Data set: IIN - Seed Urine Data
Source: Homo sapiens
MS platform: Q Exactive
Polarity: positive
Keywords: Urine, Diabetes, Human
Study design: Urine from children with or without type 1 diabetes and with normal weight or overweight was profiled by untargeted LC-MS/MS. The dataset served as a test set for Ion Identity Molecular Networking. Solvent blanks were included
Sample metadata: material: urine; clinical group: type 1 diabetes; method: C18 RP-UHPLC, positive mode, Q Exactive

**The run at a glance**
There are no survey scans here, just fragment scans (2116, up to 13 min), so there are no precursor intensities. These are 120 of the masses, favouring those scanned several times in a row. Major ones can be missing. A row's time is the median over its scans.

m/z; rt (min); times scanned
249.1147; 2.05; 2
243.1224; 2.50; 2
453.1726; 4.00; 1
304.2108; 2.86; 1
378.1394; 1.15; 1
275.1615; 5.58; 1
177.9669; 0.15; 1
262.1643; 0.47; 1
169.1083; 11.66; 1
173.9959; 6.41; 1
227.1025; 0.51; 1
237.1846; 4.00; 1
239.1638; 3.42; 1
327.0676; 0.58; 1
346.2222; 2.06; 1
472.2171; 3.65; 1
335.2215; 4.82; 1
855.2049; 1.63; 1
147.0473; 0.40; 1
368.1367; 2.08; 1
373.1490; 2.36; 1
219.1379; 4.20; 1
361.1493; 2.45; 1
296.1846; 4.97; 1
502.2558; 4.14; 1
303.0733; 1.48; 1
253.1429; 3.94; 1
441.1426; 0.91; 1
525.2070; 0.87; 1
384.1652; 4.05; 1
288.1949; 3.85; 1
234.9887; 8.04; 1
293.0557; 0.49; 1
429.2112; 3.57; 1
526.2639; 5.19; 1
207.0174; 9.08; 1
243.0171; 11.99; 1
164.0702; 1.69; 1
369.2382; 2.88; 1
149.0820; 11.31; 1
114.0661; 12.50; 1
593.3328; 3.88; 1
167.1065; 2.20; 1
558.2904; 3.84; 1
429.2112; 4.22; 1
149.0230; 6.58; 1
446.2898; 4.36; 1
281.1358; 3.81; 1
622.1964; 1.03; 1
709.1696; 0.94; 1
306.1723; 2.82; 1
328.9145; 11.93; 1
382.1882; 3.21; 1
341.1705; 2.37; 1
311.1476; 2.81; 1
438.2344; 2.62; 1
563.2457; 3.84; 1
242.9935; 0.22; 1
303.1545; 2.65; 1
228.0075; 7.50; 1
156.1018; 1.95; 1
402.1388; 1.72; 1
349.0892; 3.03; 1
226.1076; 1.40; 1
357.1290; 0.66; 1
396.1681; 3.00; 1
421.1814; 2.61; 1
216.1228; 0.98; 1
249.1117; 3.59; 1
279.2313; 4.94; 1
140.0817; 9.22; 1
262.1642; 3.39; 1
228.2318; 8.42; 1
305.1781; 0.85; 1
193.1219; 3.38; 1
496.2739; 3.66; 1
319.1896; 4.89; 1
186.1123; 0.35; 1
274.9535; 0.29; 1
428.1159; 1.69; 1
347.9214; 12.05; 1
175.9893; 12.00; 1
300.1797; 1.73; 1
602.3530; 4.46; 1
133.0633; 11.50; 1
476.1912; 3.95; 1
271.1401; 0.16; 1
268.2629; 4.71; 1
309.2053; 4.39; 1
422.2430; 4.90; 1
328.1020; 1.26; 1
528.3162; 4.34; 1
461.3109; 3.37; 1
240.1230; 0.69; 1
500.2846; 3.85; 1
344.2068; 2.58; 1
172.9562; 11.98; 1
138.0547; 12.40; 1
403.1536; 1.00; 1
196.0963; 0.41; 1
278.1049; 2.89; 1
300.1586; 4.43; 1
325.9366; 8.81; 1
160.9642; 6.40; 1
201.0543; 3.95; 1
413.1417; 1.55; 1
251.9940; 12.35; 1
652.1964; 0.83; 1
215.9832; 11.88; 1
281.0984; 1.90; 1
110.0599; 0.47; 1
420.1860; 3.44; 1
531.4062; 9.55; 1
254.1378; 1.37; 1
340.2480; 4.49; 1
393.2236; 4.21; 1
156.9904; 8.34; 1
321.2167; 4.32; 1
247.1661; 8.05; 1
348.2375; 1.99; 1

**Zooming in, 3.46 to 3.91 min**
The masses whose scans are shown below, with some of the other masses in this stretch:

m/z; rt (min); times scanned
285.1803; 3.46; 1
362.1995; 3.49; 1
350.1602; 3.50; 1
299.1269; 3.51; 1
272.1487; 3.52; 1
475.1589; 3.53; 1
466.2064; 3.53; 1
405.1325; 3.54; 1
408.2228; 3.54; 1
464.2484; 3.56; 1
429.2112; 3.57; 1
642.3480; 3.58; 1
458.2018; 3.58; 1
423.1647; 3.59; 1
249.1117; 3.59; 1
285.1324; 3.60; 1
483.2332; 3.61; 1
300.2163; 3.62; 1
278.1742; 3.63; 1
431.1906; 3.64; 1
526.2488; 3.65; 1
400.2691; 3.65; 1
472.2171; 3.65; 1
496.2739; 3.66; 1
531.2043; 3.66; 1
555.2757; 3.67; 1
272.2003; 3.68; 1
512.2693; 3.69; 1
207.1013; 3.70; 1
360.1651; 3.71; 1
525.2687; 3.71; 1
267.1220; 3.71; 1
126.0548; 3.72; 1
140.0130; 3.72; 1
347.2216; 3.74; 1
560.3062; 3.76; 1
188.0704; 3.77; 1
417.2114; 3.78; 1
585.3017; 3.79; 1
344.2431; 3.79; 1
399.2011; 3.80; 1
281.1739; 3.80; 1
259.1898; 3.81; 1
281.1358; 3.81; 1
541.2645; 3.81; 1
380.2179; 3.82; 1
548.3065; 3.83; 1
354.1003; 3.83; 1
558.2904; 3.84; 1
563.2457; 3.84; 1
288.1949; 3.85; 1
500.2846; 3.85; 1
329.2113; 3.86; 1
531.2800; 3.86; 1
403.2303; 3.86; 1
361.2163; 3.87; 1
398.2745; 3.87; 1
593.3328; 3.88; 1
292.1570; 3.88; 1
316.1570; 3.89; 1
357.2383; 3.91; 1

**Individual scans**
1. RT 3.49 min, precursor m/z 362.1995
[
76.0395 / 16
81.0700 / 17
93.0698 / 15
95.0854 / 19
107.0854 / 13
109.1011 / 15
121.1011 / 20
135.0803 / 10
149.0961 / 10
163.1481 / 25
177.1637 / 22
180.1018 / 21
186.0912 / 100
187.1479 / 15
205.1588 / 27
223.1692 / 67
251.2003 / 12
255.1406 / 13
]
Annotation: C17H32NO5S+; most likely C17H31NO5S as [M+H]+. No structure assigned.
Fragment ions:
- m/z 76.0395 C2H6NO2+
- m/z 81.0700 C6H9+
- m/z 93.0698 C7H9+
- m/z 95.0854 C7H11+
- m/z 107.0854 C8H11+
- m/z 109.1011 C8H13+
- m/z 121.1011 C9H13+
- m/z 135.0803 C9H11O+
- m/z 149.0961 C10H13O+
- m/z 163.1481 C12H19+
- m/z 177.1637 C13H21+
- m/z 180.1018 C10H14NO2+
- m/z 186.0912 C12H12NO+
- m/z 187.1479 C14H19+
- m/z 205.1588 C14H21O+
- m/z 223.1692 C14H23O2+
- m/z 251.2003 C16H27O2+
- m/z 255.1406 C14H23O2S+

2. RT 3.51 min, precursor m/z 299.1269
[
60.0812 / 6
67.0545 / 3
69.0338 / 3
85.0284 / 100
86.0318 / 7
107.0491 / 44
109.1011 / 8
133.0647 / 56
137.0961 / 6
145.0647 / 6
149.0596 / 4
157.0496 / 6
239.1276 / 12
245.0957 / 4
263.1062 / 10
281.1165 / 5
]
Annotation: Composition C18H19O4+; not identified further.
Fragment ions:
- m/z 85.0284 C4H5O2+
- m/z 107.0491 C7H7O+
- m/z 109.1011 C8H13+
- m/z 133.0647 C9H9O+
- m/z 137.0961 C9H13O+
- m/z 145.0647 C10H9O+
- m/z 149.0596 C9H9O2+
- m/z 157.0496 C7H9O4+
- m/z 245.0957 C18H13O+
- m/z 263.1062 C18H15O2+
- m/z 281.1165 C18H17O3+

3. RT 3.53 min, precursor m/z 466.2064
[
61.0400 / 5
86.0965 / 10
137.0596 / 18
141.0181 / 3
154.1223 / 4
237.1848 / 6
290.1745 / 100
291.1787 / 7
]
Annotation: C23H32NO9+; most likely C23H31NO9 as [M+H]+. No structure assigned.
Fragment ions:
- m/z 86.0965 C5H12N+
- m/z 137.0596 C8H9O2+
- m/z 237.1848 C15H25O2+
- m/z 290.1745 C17H24NO3+

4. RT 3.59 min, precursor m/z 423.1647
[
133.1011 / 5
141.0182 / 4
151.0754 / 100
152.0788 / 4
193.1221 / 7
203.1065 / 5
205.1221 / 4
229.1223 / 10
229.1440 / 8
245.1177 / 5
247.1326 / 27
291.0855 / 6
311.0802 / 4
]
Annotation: Composition C21H27O9+; not identified further.
Fragment ions:
- m/z 133.1011 C10H13+
- m/z 151.0754 C9H11O2+
- m/z 193.1221 C12H17O2+
- m/z 203.1065 C13H15O2+
- m/z 205.1221 C13H17O2+
- m/z 229.1223 C15H17O2+
- m/z 229.1440 C12H21O4+
- m/z 245.1177 C15H17O3+
- m/z 247.1326 C15H19O3+
- m/z 291.0855 C15H15O6+

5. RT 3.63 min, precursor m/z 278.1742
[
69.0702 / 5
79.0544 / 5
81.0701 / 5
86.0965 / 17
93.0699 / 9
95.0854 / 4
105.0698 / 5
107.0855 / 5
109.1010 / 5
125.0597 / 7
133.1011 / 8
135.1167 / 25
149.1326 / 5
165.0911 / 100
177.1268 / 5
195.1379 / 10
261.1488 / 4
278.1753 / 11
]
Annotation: Ion formula probably C16H24NO3+.
Fragment ions:
- m/z 69.0702 C5H9+
- m/z 79.0544 C6H7+
- m/z 81.0701 C6H9+
- m/z 86.0965 C5H12N+
- m/z 93.0699 C7H9+
- m/z 95.0854 C7H11+
- m/z 105.0698 C8H9+
- m/z 107.0855 C8H11+
- m/z 109.1010 C8H13+
- m/z 125.0597 C7H9O2+
- m/z 133.1011 C10H13+
- m/z 135.1167 C10H15+
- m/z 149.1326 C11H17+
- m/z 165.0911 C10H13O2+
- m/z 177.1268 C12H17O+
- m/z 195.1379 C12H19O2+
- m/z 261.1488 C16H21O3+
- m/z 278.1753 precursor

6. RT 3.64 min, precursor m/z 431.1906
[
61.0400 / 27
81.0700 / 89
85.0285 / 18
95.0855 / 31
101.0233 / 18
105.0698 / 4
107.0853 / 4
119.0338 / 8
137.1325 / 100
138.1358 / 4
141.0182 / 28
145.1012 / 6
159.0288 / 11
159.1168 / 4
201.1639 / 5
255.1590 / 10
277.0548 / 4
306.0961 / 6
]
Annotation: C20H31O10+; most likely C20H30O10 as [M+H]+. No structure assigned.
Possible structures for C20H30O10 [M+H]+ (probability):
- CC1(C)C2CCC1(C)C(OC(=O)CCC(=O)OC1OC(C(=O)O)C(O)C(O)C1O)C2 (in silico), p=0.07
- CC12CCC(C1)C(C)(C)C2OC(=O)CCC(=O)OC1OC(C(=O)O)C(O)C(O)C1O (in silico), p=0.03
- none of these, p=0.90
Fragment ions:
- m/z 81.0700 C6H9+
- m/z 85.0285 C4H5O2+
- m/z 95.0855 C7H11+
- m/z 101.0233 C4H5O3+
- m/z 105.0698 C8H9+
- m/z 107.0853 C8H11+
- m/z 119.0338 C4H7O4+
- m/z 137.1325 C10H17+
- m/z 141.0182 C6H5O4+
- m/z 145.1012 C11H13+
- m/z 159.0288 C6H7O5+
- m/z 159.1168 C12H15+
- m/z 201.1639 C15H21+
- m/z 255.1590 C14H23O4+
- m/z 277.0548 C10H13O9+

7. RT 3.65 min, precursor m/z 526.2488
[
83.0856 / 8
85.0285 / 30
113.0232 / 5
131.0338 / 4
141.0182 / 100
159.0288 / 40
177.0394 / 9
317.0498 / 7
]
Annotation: C22H40NO13+; most likely C22H36O13 as [M+NH4]+. No structure assigned.
Fragment ions:
- m/z 83.0856 C6H11+
- m/z 85.0285 C4H5O2+
- m/z 113.0232 C5H5O3+
- m/z 141.0182 C6H5O4+
- m/z 159.0288 C6H7O5+
- m/z 177.0394 C6H9O6+

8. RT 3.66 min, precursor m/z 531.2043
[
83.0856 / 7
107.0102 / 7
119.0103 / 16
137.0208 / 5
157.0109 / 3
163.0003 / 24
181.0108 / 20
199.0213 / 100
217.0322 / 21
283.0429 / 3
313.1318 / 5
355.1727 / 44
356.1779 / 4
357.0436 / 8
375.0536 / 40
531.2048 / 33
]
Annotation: Comes out with scan 7, and together they fit one molecule, C22H36O13, as [M+NH4]+ there and [M+Na]+ here. So this ion is probably C22H36NaO13+.
Fragment ions:
- m/z 83.0856 C6H11+
- m/z 107.0102 C4H4NaO2+
- m/z 119.0103 C5H4NaO2+
- m/z 137.0208 C5H6NaO3+
- m/z 163.0003 C6H4NaO4+
- m/z 181.0108 C6H6NaO5+
- m/z 199.0213 C6H8NaO6+
- m/z 217.0322 C6H10NaO7+
- m/z 355.1727 C16H28NaO7+
- m/z 357.0436 C12H14NaO11+
- m/z 375.0536 C12H16NaO12+
- m/z 531.2048 precursor

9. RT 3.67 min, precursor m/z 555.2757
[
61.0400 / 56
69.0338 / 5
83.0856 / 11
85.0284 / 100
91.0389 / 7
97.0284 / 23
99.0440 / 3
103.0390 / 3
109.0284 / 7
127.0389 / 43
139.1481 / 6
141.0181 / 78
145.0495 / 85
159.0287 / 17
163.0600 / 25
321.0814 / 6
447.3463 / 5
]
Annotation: Low-mass fragments fit 139.1481 C10H19+, 127.0389 C6H7O3+, 109.0284 C6H5O2+, 97.0284 C5H5O2+, 91.0389 C3H7O3+, 85.0284 C4H5O2+, 83.0856 C6H11+, 69.0338 C4H5O+. Formula: undetermined. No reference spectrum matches.

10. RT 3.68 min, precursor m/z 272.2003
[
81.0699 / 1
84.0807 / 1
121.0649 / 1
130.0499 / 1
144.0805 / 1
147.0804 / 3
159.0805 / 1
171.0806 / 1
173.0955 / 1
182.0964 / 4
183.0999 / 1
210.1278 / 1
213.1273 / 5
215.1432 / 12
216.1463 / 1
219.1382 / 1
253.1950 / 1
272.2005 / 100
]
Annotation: Composition C18H26NO+; not identified further.
Fragment ions:
- m/z 81.0699 C6H9+
- m/z 84.0807 C5H10N+
- m/z 121.0649 C8H9O+
- m/z 144.0805 C10H10N+
- m/z 147.0804 C10H11O+
- m/z 159.0805 C11H11O+
- m/z 171.0806 C12H11O+
- m/z 173.0955 C12H13O+
- m/z 210.1278 C15H16N+
- m/z 213.1273 C15H17O+
- m/z 215.1432 C15H19O+
- m/z 272.2005 precursor

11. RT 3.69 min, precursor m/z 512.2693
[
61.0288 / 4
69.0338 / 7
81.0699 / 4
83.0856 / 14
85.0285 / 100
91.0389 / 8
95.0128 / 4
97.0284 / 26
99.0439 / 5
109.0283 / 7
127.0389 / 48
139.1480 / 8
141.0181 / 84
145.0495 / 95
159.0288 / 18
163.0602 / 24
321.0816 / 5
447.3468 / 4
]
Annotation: C22H42NO12+; most likely C22H38O12 as [M+NH4]+. No structure assigned.
Fragment ions:
- m/z 61.0288 C2H5O2+
- m/z 69.0338 C4H5O+
- m/z 83.0856 C6H11+
- m/z 85.0285 C4H5O2+
- m/z 91.0389 C3H7O3+
- m/z 97.0284 C5H5O2+
- m/z 99.0439 C5H7O2+
- m/z 109.0283 C6H5O2+
- m/z 127.0389 C6H7O3+
- m/z 139.1480 C10H19+
- m/z 141.0181 C6H5O4+
- m/z 145.0495 C6H9O4+
- m/z 159.0288 C6H7O5+
- m/z 163.0602 C6H11O5+

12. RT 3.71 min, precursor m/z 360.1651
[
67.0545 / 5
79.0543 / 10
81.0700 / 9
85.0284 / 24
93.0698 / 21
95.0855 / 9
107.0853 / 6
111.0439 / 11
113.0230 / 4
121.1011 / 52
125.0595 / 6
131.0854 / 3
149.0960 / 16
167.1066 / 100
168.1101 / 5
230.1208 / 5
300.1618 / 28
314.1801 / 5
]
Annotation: C16H26NO8+; most likely C16H22O8 as [M+NH4]+. No structure assigned.
Fragment ions:
- m/z 67.0545 C5H7+
- m/z 79.0543 C6H7+
- m/z 81.0700 C6H9+
- m/z 85.0284 C4H5O2+
- m/z 93.0698 C7H9+
- m/z 95.0855 C7H11+
- m/z 107.0853 C8H11+
- m/z 111.0439 C6H7O2+
- m/z 121.1011 C9H13+
- m/z 125.0595 C7H9O2+
- m/z 149.0960 C10H13O+
- m/z 167.1066 C10H15O2+

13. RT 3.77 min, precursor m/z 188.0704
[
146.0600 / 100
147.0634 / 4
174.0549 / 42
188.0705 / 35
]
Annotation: Composition C11H10NO2+; not identified further.
Fragment ions:
- m/z 146.0600 C9H8NO+
- m/z 174.0549 C10H8NO2+
- m/z 188.0705 precursor

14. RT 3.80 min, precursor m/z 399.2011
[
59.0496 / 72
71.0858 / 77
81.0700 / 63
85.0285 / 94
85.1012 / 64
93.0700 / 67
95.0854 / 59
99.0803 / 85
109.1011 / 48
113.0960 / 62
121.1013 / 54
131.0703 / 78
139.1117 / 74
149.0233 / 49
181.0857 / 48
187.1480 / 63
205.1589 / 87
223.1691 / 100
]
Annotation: Composition C20H31O8+; not identified further.
Fragment ions:
- m/z 59.0496 C3H7O+
- m/z 71.0858 C5H11+
- m/z 81.0700 C6H9+
- m/z 85.0285 C4H5O2+
- m/z 85.1012 C6H13+
- m/z 93.0700 C7H9+
- m/z 95.0854 C7H11+
- m/z 99.0803 C6H11O+
- m/z 109.1011 C8H13+
- m/z 113.0960 C7H13O+
- m/z 121.1013 C9H13+
- m/z 131.0703 C6H11O3+
- m/z 139.1117 C9H15O+
- m/z 149.0233 C8H5O3+
- m/z 181.0857 C10H13O3+
- m/z 187.1480 C14H19+
- m/z 205.1589 C14H21O+
- m/z 223.1691 C14H23O2+

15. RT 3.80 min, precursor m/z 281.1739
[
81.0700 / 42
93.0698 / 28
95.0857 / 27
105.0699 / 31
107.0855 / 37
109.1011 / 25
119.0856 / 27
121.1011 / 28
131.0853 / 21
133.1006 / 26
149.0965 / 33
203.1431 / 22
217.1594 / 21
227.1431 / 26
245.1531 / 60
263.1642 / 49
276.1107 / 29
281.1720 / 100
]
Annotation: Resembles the [M+H-H2O]+ spectrum of FA 18:2;O3 (m/z 311.2217); the precursor differs by -C2H6. Ion formula C16H25O4+. Treat the relationship as a lead only.
Fragment ions:
- m/z 81.0700 C6H9+
- m/z 93.0698 C7H9+
- m/z 95.0857 C7H11+
- m/z 105.0699 C8H9+
- m/z 107.0855 C8H11+
- m/z 109.1011 C8H13+
- m/z 119.0856 C9H11+
- m/z 121.1011 C9H13+
- m/z 131.0853 C10H11+
- m/z 133.1006 C10H13+
- m/z 149.0965 C10H13O+
- m/z 227.1431 C16H19O+
- m/z 245.1531 C16H21O2+
- m/z 263.1642 C16H23O3+
- m/z 281.1720 precursor

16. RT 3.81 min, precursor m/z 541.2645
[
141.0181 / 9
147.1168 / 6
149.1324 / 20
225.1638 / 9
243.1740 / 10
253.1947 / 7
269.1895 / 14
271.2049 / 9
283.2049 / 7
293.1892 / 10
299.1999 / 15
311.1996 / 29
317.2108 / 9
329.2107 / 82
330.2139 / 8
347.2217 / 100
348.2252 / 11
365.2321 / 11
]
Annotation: Tentatively CC12CCC(OC3OC(C(=O)O)C(O)C(O)C3O)CC1CCC1C2C(=O)CC2(C)C1CCC2(O)C(=O)CO or a related isomer (C27H40O11, [M+H]+).
Possible structures for C27H40O11 [M+H]+ (probability):
- CC12CCC(OC3OC(C(=O)O)C(O)C(O)C3O)CC1CCC1C2C(=O)CC2(C)C1CCC2(O)C(=O)CO, p=0.33
- CC12CCC(O)CC1CCC1C2C(=O)CC2(C)C1CCC2(O)C(=O)COC1OC(C(=O)O)C(O)C(O)C1O, p=0.23
- none of these, p=0.44
Fragment ions:
- m/z 141.0181 C6H5O4+
- m/z 147.1168 C11H15+
- m/z 149.1324 C11H17+
- m/z 225.1638 C17H21+
- m/z 243.1740 C17H23O+
- m/z 253.1947 C19H25+
- m/z 269.1895 C19H25O+
- m/z 271.2049 C19H27O+
- m/z 283.2049 C20H27O+
- m/z 293.1892 C21H25O+
- m/z 299.1999 C20H27O2+
- m/z 311.1996 C21H27O2+
- m/z 317.2108 C20H29O3+
- m/z 329.2107 C21H29O3+
- m/z 347.2217 C21H31O4+
- m/z 365.2321 C21H33O5+

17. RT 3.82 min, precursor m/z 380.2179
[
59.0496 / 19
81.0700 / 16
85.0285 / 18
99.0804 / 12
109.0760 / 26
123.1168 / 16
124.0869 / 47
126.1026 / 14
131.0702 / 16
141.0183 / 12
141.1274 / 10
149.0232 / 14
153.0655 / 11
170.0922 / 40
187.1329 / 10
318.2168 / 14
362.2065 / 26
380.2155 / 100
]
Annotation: Ion formula probably C19H30N3O5+.
Fragment ions:
- m/z 59.0496 C3H7O+
- m/z 81.0700 C6H9+
- m/z 85.0285 C4H5O2+
- m/z 99.0804 C6H11O+
- m/z 109.0760 C6H9N2+
- m/z 123.1168 C9H15+
- m/z 124.0869 C6H10N3+
- m/z 126.1026 C6H12N3+
- m/z 131.0702 C6H11O3+
- m/z 141.0183 C6H5O4+
- m/z 141.1274 C9H17O+
- m/z 149.0232 C8H5O3+
- m/z 153.0655 C7H9N2O2+
- m/z 170.0922 C7H12N3O2+
- m/z 187.1329 C10H19O3+
- m/z 318.2168 C18H28N3O2+
- m/z 362.2065 C19H28N3O4+
- m/z 380.2155 precursor

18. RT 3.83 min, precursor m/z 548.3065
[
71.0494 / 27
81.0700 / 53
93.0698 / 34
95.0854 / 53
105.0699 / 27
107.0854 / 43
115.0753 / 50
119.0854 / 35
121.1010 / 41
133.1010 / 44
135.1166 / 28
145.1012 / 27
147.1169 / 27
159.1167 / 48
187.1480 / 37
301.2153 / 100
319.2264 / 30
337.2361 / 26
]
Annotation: C26H46NO11+; most likely C26H42O11 as [M+NH4]+. No structure assigned.
Fragment ions:
- m/z 71.0494 C4H7O+
- m/z 81.0700 C6H9+
- m/z 93.0698 C7H9+
- m/z 95.0854 C7H11+
- m/z 105.0699 C8H9+
- m/z 107.0854 C8H11+
- m/z 115.0753 C6H11O2+
- m/z 119.0854 C9H11+
- m/z 121.1010 C9H13+
- m/z 133.1010 C10H13+
- m/z 135.1166 C10H15+
- m/z 145.1012 C11H13+
- m/z 147.1169 C11H15+
- m/z 159.1167 C12H15+
- m/z 187.1480 C14H19+
- m/z 301.2153 C20H29O2+
- m/z 319.2264 C20H31O3+
- m/z 337.2361 C20H33O4+

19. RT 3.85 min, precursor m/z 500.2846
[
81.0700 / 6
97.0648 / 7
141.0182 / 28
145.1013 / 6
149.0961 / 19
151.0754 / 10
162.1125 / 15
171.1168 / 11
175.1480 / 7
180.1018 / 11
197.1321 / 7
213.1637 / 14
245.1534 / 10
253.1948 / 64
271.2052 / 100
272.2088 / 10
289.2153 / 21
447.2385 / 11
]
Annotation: Tentatively 11-beta-hydroxyandrosterone-3-glucuronide, CC12CC(O)C3C(CCC4CC(OC5OC(C(=O)O)C(O)C(O)C5O)CCC43C)C1CCC2=O or a related isomer (C25H38O9, [M+NH4]+). Likely class: Steroids and steroid derivatives.
Possible structures for C25H38O9 [M+NH4]+ (probability):
- 11-beta-hydroxyandrosterone-3-glucuronide, CC12CC(O)C3C(CCC4CC(OC5OC(C(=O)O)C(O)C(O)C5O)CCC43C)C1CCC2=O, p=0.41
- CC12CCC3C(CCC4CC(OC5OC(C(=O)O)C(O)C(O)C5O)CC(O)C43C)C1CCC2=O, p=0.07
- none of these, p=0.52
Fragment ions:
- m/z 81.0700 C6H9+
- m/z 97.0648 C6H9O+
- m/z 141.0182 C6H5O4+
- m/z 145.1013 C11H13+
- m/z 149.0961 C10H13O+
- m/z 151.0754 C9H11O2+
- m/z 162.1125 C7H16NO3+
- m/z 171.1168 C13H15+
- m/z 175.1480 C13H19+
- m/z 180.1018 C10H14NO2+
- m/z 197.1321 C15H17+
- m/z 213.1637 C16H21+
- m/z 245.1534 C16H21O2+
- m/z 253.1948 C19H25+
- m/z 271.2052 C19H27O+
- m/z 289.2153 C19H29O2+
- m/z 447.2385 C25H35O7+

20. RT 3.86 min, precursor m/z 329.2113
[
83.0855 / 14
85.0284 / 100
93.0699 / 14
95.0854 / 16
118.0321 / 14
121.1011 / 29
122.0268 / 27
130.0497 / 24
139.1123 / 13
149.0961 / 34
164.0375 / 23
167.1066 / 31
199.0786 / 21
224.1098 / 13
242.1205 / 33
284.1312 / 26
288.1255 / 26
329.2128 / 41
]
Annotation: Ion formula probably C21H29O3+.
Fragment ions:
- m/z 83.0855 C6H11+
- m/z 85.0284 C4H5O2+
- m/z 93.0699 C7H9+
- m/z 95.0854 C7H11+
- m/z 121.1011 C9H13+
- m/z 139.1123 C9H15O+
- m/z 149.0961 C10H13O+
- m/z 167.1066 C10H15O2+
- m/z 329.2128 precursor

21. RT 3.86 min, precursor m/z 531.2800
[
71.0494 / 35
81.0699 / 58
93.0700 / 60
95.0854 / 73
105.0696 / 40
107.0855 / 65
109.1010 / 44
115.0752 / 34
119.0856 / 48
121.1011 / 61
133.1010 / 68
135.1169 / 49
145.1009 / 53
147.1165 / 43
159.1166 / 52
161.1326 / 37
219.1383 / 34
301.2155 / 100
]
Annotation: Appears at about the same time as scan 18, and the two masses fit one molecule, C26H42O11, as [M+NH4]+ there and [M+H]+ here. The ion is then C26H43O11+.
Fragment ions:
- m/z 71.0494 C4H7O+
- m/z 81.0699 C6H9+
- m/z 93.0700 C7H9+
- m/z 95.0854 C7H11+
- m/z 105.0696 C8H9+
- m/z 107.0855 C8H11+
- m/z 109.1010 C8H13+
- m/z 115.0752 C6H11O2+
- m/z 119.0856 C9H11+
- m/z 121.1011 C9H13+
- m/z 133.1010 C10H13+
- m/z 135.1169 C10H15+
- m/z 145.1009 C11H13+
- m/z 147.1165 C11H15+
- m/z 159.1166 C12H15+
- m/z 161.1326 C12H17+
- m/z 219.1383 C14H19O2+
- m/z 301.2155 C20H29O2+

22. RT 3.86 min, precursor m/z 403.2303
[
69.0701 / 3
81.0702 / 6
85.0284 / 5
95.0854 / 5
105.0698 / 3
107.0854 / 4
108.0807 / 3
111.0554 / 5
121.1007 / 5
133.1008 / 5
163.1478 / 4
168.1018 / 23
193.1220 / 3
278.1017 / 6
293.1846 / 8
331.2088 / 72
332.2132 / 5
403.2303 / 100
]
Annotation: C18H36NaO8+; most likely C18H36O8 as [M+Na]+. No structure assigned. A better scan would help confirm this.
Possible structures for C18H36O8 [M+Na]+ (probability):
- CCC(C)COCCOCCOCCOCCOCCOCCC(=O)O, p=0.27
- CCCCCOCCOCCOCCOCCOCCOCCC(=O)O, p=0.24
- none of these, p=0.49
Fragment ions:
- m/z 69.0701 C5H9+
- m/z 81.0702 C6H9+
- m/z 85.0284 C4H5O2+
- m/z 95.0854 C7H11+
- m/z 105.0698 C8H9+
- m/z 107.0854 C8H11+
- m/z 121.1007 C9H13+
- m/z 133.1008 C10H13+
- m/z 163.1478 C12H19+
- m/z 193.1220 C12H17O2+
- m/z 331.2088 C15H32NaO6+
- m/z 403.2303 precursor

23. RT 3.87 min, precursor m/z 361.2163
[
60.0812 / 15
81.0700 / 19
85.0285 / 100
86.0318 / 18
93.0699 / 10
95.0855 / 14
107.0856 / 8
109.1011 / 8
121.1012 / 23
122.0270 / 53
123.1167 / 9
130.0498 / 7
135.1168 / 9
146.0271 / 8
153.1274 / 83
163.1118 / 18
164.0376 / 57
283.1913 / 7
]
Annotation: Low-mass fragments fit 163.1118 C11H15O+, 153.1274 C10H17O+, 135.1168 C10H15+, 130.0498 C5H8NO3+, 123.1167 C9H15+, 121.1012 C9H13+, 109.1011 C8H13+, 107.0856 C8H11+, 95.0855 C7H11+, 93.0699 C7H9+, 85.0285 C4H5O2+, 81.0700 C6H9+, 60.0812 C3H10N+. Possible markers: 85.0285 (the acylcarnitine marker). Formula: undetermined. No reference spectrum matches.

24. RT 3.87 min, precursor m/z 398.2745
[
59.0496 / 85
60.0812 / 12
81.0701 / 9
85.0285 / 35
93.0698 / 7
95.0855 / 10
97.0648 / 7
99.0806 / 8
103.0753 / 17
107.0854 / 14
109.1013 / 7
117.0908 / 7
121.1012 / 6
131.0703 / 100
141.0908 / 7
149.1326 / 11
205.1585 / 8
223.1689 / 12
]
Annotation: Comes out with scan 22, and together they fit one molecule, C18H36O8, as [M+Na]+ there and [M+NH4]+ here. So this ion is probably C18H40NO8+.
Possible structures for C18H36O8 [M+NH4]+ (probability):
- CC(O)COC(C)COC(C)COC(C)COC(C)COC(C)C(=O)O (in silico), p=0.16
- CC(O)COC(C)COC(C)COC(C)C(=O)OC(C)COC(C)CO, p=0.03
- none of these, p=0.81
Fragment ions:
- m/z 59.0496 C3H7O+
- m/z 81.0701 C6H9+
- m/z 85.0285 C4H5O2+
- m/z 93.0698 C7H9+
- m/z 95.0855 C7H11+
- m/z 97.0648 C6H9O+
- m/z 99.0806 C6H11O+
- m/z 103.0753 C5H11O2+
- m/z 107.0854 C8H11+
- m/z 109.1013 C8H13+
- m/z 117.0908 C6H13O2+
- m/z 121.1012 C9H13+
- m/z 131.0703 C6H11O3+
- m/z 141.0908 C8H13O2+
- m/z 149.1326 C11H17+
- m/z 205.1585 C14H21O+

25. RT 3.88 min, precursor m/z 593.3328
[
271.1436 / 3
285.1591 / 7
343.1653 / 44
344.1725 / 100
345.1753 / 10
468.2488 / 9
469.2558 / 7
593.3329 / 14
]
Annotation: C33H45N4O6+; most likely C33H44N4O6 as [M+H]+. No structure assigned. Likely class: Tetrapyrroles and derivatives.
Possible structures for C33H44N4O6 [M+H]+ (probability):
- CCC1=C(C)C(Cc2[nH]c(C=C3N=C(CC4NC(=O)C(C)C4CC)C(C)=C3CCC(=O)O)c(CCC(=O)O)c2C)NC1=O (in silico), p=0.16
- none of these, p=0.84
Fragment ions:
- m/z 285.1591 C17H21N2O2+
- m/z 343.1653 C19H23N2O4+
- m/z 344.1725 C19H24N2O4+•
- m/z 468.2488 C26H34N3O5+
- m/z 593.3329 precursor

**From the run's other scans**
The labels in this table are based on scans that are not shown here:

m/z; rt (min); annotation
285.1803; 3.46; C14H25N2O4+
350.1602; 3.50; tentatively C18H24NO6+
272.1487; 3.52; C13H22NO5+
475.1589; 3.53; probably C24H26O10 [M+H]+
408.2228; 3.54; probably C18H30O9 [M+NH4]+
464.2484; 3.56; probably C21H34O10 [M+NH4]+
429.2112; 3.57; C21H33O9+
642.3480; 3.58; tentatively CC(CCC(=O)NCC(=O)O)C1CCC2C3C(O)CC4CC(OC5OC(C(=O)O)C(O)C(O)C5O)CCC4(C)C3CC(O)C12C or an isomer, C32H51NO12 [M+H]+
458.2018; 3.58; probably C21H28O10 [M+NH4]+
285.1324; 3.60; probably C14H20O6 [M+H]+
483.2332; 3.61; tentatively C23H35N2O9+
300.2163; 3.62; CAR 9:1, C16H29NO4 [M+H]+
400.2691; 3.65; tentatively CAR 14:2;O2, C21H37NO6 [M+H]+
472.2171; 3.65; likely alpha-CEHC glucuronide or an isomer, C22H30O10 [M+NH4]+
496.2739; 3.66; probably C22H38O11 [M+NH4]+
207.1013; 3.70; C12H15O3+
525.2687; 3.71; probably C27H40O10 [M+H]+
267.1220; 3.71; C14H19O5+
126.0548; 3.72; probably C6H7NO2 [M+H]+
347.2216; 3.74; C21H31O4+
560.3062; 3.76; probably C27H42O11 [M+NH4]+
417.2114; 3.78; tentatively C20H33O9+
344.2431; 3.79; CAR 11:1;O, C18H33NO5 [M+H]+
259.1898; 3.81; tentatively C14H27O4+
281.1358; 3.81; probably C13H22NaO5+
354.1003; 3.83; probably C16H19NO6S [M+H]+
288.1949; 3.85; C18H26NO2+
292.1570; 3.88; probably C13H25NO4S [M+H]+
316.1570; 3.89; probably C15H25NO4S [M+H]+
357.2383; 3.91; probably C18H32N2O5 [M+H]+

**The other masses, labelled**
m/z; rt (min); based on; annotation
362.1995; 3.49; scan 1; probably C17H31NO5S [M+H]+
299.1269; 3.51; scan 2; C18H19O4+
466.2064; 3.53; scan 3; probably C23H31NO9 [M+H]+
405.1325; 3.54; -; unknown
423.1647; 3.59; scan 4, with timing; probably [M+H-H2O]+ of the molecule that gives 458.2018 (C21H28O10)
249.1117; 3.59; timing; probably [M+H-2H2O]+ of the molecule that gives 285.1324 (C14H20O6)
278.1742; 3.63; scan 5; tentatively C16H24NO3+
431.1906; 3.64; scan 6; probably C20H30O10 [M+H]+
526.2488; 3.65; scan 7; probably C22H36O13 [M+NH4]+
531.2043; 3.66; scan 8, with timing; probably [M+Na]+ of the molecule that gives 526.2488 (C22H36O13)
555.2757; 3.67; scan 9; unknown
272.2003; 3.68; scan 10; C18H26NO+
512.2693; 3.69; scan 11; probably C22H38O12 [M+NH4]+
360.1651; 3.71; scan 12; probably C16H22O8 [M+NH4]+
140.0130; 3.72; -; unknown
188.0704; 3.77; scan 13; C11H10NO2+
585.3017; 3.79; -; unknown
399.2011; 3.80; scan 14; C20H31O8+
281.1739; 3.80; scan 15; C16H25O4+
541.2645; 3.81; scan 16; tentatively CC12CCC(OC3OC(C(=O)O)C(O)C(O)C3O)CC1CCC1C2C(=O)CC2(C)C1CCC2(O)C(=O)CO or an isomer, C27H40O11 [M+H]+
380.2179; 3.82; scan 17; tentatively C19H30N3O5+
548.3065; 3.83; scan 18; probably C26H42O11 [M+NH4]+
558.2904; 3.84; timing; probably [M+NH4]+ of the molecule that gives 541.2645 (C27H40O11)
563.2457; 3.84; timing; probably [M+Na]+ of the molecule that gives 541.2645 (C27H40O11)
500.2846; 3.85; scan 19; tentatively 11-beta-hydroxyandrosterone-3-glucuronide or an isomer, C25H38O9 [M+NH4]+
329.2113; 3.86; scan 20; tentatively C21H29O3+
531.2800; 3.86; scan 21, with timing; probably [M+H]+ of the molecule that gives 548.3065 (C26H42O11)
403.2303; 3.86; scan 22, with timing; probably [M+Na]+ of the molecule that gives 398.2745 (C18H36O8)
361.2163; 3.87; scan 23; unknown
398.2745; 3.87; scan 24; probably C18H36O8 [M+NH4]+
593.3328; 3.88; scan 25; probably C33H44N4O6 [M+H]+

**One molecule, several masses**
- At 3.58 min, 2 masses probably come from one molecule, C21H28O10: 458.2018 [M+NH4]+ and 423.1647 [M+H-H2O]+.
- At 3.60 min, 2 masses probably come from one molecule, C14H20O6: 285.1324 [M+H]+ and 249.1117 [M+H-2H2O]+.
- At 3.65 min, 2 masses probably come from one molecule, C22H36O13: 526.2488 [M+NH4]+ and 531.2043 [M+Na]+.
- At 3.81 min, 3 masses probably come from one molecule, tentatively CC12CCC(OC3OC(C(=O)O)C(O)C(O)C3O)CC1CCC1C2C(=O)CC2(C)C1CCC2(O)C(=O)CO or an isomer (C27H40O11): 541.2645 [M+H]+, 563.2457 [M+Na]+ and 558.2904 [M+NH4]+.
- At 3.83 min, 2 masses probably come from one molecule, C26H42O11: 548.3065 [M+NH4]+ and 531.2800 [M+H]+.
- At 3.87 min, 2 masses probably come from one molecule, C18H36O8: 398.2745 [M+NH4]+ and 403.2303 [M+Na]+.